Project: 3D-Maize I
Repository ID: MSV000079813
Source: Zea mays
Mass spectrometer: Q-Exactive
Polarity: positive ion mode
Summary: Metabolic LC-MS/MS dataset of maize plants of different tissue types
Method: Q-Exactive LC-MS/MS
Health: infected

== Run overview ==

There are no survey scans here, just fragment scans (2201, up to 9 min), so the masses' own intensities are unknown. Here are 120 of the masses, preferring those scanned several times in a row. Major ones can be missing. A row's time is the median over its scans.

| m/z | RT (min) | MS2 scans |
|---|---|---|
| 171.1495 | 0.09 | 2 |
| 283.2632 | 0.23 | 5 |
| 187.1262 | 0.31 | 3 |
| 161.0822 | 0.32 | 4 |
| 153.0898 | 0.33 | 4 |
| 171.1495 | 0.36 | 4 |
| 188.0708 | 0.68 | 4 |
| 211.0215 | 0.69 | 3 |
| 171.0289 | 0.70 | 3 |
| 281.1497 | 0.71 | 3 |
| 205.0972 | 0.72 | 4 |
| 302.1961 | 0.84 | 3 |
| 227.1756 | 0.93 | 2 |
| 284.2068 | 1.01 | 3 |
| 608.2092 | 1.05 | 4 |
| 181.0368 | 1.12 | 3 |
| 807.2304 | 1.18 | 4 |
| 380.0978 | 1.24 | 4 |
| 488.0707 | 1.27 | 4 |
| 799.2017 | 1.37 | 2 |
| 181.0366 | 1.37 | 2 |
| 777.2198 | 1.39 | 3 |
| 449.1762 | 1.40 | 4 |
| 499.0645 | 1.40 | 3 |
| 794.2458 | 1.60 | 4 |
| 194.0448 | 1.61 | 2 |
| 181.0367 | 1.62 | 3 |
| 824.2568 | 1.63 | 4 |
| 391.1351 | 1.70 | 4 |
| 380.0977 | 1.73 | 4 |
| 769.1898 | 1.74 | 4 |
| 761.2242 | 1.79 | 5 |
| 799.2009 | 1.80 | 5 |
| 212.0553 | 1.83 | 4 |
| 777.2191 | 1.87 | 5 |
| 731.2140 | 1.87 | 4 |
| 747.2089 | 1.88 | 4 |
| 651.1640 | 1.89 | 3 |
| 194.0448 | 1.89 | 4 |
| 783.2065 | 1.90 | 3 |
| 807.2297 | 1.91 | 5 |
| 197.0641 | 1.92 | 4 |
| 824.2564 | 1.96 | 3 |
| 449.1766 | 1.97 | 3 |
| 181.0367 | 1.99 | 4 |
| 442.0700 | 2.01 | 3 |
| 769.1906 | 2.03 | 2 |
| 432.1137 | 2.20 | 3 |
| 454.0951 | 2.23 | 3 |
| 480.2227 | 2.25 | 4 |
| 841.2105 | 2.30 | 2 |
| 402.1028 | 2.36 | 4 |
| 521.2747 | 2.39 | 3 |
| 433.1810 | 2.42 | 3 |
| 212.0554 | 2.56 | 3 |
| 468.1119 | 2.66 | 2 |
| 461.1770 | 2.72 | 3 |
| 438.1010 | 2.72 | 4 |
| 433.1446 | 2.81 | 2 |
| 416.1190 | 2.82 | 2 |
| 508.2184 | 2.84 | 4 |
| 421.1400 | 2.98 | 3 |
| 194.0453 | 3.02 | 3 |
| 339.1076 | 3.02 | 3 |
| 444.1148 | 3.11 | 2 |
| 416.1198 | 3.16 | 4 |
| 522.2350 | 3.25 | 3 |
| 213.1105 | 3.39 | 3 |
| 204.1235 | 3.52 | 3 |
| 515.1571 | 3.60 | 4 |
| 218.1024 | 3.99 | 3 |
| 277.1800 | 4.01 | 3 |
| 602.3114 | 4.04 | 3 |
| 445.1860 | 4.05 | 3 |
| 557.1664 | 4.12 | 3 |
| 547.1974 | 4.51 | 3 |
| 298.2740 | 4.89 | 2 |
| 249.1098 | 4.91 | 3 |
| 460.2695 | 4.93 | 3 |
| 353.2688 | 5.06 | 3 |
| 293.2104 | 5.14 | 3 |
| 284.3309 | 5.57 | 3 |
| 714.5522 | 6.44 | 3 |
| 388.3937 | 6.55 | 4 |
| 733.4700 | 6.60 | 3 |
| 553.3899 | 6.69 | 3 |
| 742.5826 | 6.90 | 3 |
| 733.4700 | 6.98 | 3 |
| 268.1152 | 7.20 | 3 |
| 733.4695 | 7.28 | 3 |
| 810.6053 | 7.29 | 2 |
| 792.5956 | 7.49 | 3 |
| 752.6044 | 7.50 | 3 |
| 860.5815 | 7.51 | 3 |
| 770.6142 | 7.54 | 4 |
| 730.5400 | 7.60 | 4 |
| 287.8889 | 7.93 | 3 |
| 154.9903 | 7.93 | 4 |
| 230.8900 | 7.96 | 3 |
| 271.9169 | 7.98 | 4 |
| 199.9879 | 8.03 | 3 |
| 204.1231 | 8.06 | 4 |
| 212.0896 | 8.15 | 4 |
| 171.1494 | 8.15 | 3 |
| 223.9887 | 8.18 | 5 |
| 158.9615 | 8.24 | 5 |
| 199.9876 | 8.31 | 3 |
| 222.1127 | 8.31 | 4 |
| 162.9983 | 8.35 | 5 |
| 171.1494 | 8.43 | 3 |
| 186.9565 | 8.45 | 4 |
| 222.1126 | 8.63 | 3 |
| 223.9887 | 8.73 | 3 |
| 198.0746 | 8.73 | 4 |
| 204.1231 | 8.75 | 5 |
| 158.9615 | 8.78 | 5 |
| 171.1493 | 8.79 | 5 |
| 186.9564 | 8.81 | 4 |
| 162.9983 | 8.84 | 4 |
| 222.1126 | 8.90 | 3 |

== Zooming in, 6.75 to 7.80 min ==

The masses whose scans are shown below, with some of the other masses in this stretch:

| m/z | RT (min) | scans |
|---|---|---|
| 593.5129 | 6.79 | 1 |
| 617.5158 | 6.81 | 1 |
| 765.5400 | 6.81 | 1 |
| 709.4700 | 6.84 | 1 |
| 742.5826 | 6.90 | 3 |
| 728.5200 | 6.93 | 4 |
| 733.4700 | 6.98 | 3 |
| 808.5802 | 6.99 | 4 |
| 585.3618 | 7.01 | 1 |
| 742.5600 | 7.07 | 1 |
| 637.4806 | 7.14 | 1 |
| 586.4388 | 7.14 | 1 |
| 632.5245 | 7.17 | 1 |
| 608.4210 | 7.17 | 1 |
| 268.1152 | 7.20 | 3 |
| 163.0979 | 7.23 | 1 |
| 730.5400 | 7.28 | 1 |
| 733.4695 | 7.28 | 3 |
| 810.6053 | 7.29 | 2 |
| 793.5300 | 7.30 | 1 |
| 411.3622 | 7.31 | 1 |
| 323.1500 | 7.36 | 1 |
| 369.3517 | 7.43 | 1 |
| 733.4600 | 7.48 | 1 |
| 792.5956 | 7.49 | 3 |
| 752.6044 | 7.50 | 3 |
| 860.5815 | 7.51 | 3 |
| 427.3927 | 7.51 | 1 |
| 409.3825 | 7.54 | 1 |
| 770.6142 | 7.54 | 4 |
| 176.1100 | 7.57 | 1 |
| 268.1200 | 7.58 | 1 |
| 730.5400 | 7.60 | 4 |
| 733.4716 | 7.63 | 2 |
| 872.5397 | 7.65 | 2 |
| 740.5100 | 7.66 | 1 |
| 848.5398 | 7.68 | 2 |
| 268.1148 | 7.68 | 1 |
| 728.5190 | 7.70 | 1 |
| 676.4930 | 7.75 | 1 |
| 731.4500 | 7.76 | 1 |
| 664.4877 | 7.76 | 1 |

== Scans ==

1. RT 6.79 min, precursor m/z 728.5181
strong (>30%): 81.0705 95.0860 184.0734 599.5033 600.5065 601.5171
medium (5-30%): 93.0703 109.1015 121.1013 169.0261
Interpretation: Tentative composition C40H75NO8P+.
Possible structures for C40H71O8P [M+NH4]+ (probability): CCCCCC=CCC=CCCCCCCCC(=O)OCC(COP(=O)(O)OC)OC(=O)CCCCCCCC=CCC=CCCCCC, p=13% | none of these, p=87%
Assigned peaks: 599.5033 C39H67O4+ | 184.0734 C5H15NO4P+ | 169.0261 C4H10O5P+ | 121.1013 C9H13+ | 109.1015 C8H13+ | 95.0860 C7H11+ | 93.0703 C7H9+ | 81.0705 C6H9+

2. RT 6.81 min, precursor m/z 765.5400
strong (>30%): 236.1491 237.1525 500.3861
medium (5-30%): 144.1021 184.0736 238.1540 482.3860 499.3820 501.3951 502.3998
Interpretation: Composition C42H79NaO8P+; not identified further. Another ion of the same compound would help confirm this.

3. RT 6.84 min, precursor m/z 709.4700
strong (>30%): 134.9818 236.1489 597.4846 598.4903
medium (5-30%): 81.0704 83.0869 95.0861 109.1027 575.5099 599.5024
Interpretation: Small ions: 95.0861 C7H11+, 81.0704 C6H9+.

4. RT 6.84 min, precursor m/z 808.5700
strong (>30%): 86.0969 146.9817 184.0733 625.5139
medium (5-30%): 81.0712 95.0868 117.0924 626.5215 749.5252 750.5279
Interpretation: Tentative composition C44H82NNaO8P+. The selected precursor is its M+2 isotope peak.

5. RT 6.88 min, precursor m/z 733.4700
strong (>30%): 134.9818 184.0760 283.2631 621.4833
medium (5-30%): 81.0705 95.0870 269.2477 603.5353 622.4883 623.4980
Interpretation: Small ions: 81.0705 C6H9+.

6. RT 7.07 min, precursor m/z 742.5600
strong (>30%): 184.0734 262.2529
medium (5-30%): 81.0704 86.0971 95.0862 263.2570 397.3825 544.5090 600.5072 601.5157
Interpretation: Small ions: 95.0862 C7H11+, 86.0971 C5H12N+, 81.0704 C6H9+.

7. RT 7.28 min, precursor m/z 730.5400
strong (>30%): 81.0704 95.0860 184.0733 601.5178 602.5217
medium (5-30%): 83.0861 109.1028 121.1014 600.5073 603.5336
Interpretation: phosphatidylcholine; PC 32:2; C40H76NO8P; [M+H]+. Sum composition; the individual chains are not resolved.
Assigned peaks: 603.5336 C39H71O4+ | 601.5178 C39H69O4+ | 184.0733 C5H15NO4P+ | 121.1014 C9H13+ | 95.0860 C7H11+ | 83.0861 C6H11+ | 81.0704 C6H9+

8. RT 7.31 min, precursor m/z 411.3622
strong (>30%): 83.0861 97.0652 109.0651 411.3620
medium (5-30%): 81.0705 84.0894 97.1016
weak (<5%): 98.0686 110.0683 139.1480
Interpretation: Ion C29H47O+, likely [M+H]+ of C29H46O; structure open.
Possible structures for C29H46O [M+H]+ (probability): Stigmasta-4,22-dien-3-one, CCC(C=CC(C)C1CCC2C3CCC4=CC(=O)CCC4(C)C3CCC12C)C(C)C, p=49% | C=C(C)C(C)(C)CCC(C)C1CCC2C3CCC4=CC(=O)CCC4(C)C3CCC12C, p=4% | CCC(=CCC(C)C)C(C)C1CCC2C3CCC4=CC(=O)CCC4(C)C3CCC12C, p=4% | none of these, p=43%
Assigned peaks: 411.3620 precursor | 109.0651 C7H9O+ | 97.1016 C7H13+ | 97.0652 C6H9O+ | 83.0861 C6H11+ | 81.0705 C6H9+

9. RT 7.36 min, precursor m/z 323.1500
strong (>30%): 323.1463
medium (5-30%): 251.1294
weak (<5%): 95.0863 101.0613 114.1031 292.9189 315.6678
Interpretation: Small ions: 95.0863 C7H11+. Tentative formulas, best first: C18H19N4O2+, score 0.32; C17H23O6+, score 0.12.

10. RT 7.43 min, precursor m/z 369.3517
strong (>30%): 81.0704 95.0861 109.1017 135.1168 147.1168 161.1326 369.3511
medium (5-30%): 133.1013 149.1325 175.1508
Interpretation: Composition C27H45+; not identified further. Likely class: Steroids and steroid derivatives.
Assigned peaks: 369.3511 precursor | 161.1326 C12H17+ | 149.1325 C11H17+ | 147.1168 C11H15+ | 135.1168 C10H15+ | 133.1013 C10H13+ | 109.1017 C8H13+ | 95.0861 C7H11+ | 81.0704 C6H9+

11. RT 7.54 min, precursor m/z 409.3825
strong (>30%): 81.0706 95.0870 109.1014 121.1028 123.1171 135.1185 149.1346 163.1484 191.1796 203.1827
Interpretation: Small ions: 163.1484 C12H19+, 123.1171 C9H15+, 109.1014 C8H13+, 81.0706 C6H9+.

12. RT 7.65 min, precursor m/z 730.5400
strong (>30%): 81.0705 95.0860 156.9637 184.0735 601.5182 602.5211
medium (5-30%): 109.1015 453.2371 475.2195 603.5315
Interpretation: Composition C40H77NO8P+; not identified further.
Assigned peaks: 601.5182 C39H69O4+ | 184.0735 C5H15NO4P+ | 109.1015 C8H13+ | 95.0860 C7H11+ | 81.0705 C6H9+

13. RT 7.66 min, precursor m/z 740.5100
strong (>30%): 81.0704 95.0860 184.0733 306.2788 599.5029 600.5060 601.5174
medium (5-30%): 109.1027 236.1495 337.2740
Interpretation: Small ions: 95.0860 C7H11+, 81.0704 C6H9+.

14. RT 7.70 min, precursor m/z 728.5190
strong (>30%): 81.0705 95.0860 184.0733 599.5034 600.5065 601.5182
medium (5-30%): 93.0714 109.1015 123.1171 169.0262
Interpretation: phosphatidylcholine; PC 32:3; C40H74NO8P; [M+H]+.
Assigned peaks: 601.5182 C39H69O4+ | 599.5034 C39H67O4+ | 184.0733 C5H15NO4P+ | 169.0262 C4H10O5P+ | 123.1171 C9H15+ | 109.1015 C8H13+ | 95.0860 C7H11+ | 81.0705 C6H9+

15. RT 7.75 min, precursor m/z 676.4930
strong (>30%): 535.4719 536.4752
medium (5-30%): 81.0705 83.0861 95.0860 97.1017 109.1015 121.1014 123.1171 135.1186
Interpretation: Composition C36H71NO8P+; not identified further. Likely class: Glycerophospholipids.
Assigned peaks: 535.4719 C34H63O4+ | 123.1171 C9H15+ | 121.1014 C9H13+ | 109.1015 C8H13+ | 97.1017 C7H13+ | 95.0860 C7H11+ | 83.0861 C6H11+ | 81.0705 C6H9+

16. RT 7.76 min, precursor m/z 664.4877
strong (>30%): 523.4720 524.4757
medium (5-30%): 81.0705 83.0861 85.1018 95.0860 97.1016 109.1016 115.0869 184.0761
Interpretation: Composition C35H71NO8P+; not identified further.
Assigned peaks: 523.4720 C33H63O4+ | 184.0761 C12H10NO+ | 109.1016 C8H13+ | 97.1016 C7H13+ | 95.0860 C7H11+ | 85.1018 C6H13+ | 83.0861 C6H11+ | 81.0705 C6H9+

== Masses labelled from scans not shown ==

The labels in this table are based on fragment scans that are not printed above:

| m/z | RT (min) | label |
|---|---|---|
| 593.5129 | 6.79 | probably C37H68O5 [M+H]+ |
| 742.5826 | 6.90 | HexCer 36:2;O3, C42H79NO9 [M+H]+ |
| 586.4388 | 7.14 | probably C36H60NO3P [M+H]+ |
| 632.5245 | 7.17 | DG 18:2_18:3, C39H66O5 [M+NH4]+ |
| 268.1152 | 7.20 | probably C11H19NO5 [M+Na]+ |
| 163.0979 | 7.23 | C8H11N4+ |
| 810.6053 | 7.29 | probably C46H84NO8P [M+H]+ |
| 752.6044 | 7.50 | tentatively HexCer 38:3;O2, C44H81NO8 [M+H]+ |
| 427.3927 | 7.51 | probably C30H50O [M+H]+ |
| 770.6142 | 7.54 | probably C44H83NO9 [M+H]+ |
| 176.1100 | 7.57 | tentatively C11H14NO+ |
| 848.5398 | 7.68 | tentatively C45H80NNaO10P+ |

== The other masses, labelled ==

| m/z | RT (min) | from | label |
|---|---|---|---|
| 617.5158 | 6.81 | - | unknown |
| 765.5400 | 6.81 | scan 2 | probably C42H79NaO8P+ |
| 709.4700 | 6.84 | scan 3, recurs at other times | unknown (perhaps background, or a peak's tail) |
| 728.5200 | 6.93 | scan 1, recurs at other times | tentatively C40H75NO8P+ (perhaps background, or a peak's tail) |
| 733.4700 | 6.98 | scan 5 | unknown |
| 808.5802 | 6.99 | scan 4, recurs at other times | perhaps an isotope peak of C44H82NNaO8P+ (perhaps background, or a peak's tail) |
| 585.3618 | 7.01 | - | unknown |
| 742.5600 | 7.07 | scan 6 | unknown |
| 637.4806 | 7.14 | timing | probably [M+Na]+ of the molecule that gives 632.5245 (DG 18:2_18:3) |
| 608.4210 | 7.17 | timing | probably [M+Na]+ of the molecule that gives 586.4388 (C36H60NO3P) |
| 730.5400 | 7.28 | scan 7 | PC 32:2, C40H76NO8P [M+H]+ |
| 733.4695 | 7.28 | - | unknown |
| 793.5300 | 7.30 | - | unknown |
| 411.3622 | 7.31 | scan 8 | probably C29H46O [M+H]+ |
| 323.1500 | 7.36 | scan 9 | unknown |
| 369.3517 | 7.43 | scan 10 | C27H45+ |
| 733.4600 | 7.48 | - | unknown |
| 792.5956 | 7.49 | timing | probably [M+Na]+ of the molecule that gives 770.6142 (C44H83NO9) |
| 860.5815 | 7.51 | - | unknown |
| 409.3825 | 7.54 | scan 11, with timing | probably [M+H-H2O]+ of the molecule that gives 427.3927 (C30H50O) |
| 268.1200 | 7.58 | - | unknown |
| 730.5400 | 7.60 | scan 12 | C40H77NO8P+ |
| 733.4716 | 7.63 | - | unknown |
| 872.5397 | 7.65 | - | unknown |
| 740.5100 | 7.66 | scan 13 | unknown |
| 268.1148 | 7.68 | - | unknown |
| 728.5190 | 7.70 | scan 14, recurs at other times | PC 32:3, C40H74NO8P [M+H]+ (perhaps background, or a peak's tail) |
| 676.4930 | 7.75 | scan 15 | C36H71NO8P+ |
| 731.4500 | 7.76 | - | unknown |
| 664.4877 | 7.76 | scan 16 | C35H71NO8P+ |

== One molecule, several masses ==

- At 7.14 min, 2 masses probably come from one molecule, C36H60NO3P: 586.4388 [M+H]+ and 608.4210 [M+Na]+.
- At 7.17 min, 2 masses probably come from one molecule, DG 18:2_18:3 (C39H66O5): 632.5245 [M+NH4]+ and 637.4806 [M+Na]+.
- At 7.51 min, 2 masses probably come from one molecule, C30H50O: 427.3927 [M+H]+ and 409.3825 [M+H-H2O]+.
- At 7.54 min, 2 masses probably come from one molecule, C44H83NO9: 770.6142 [M+H]+ and 792.5956 [M+Na]+.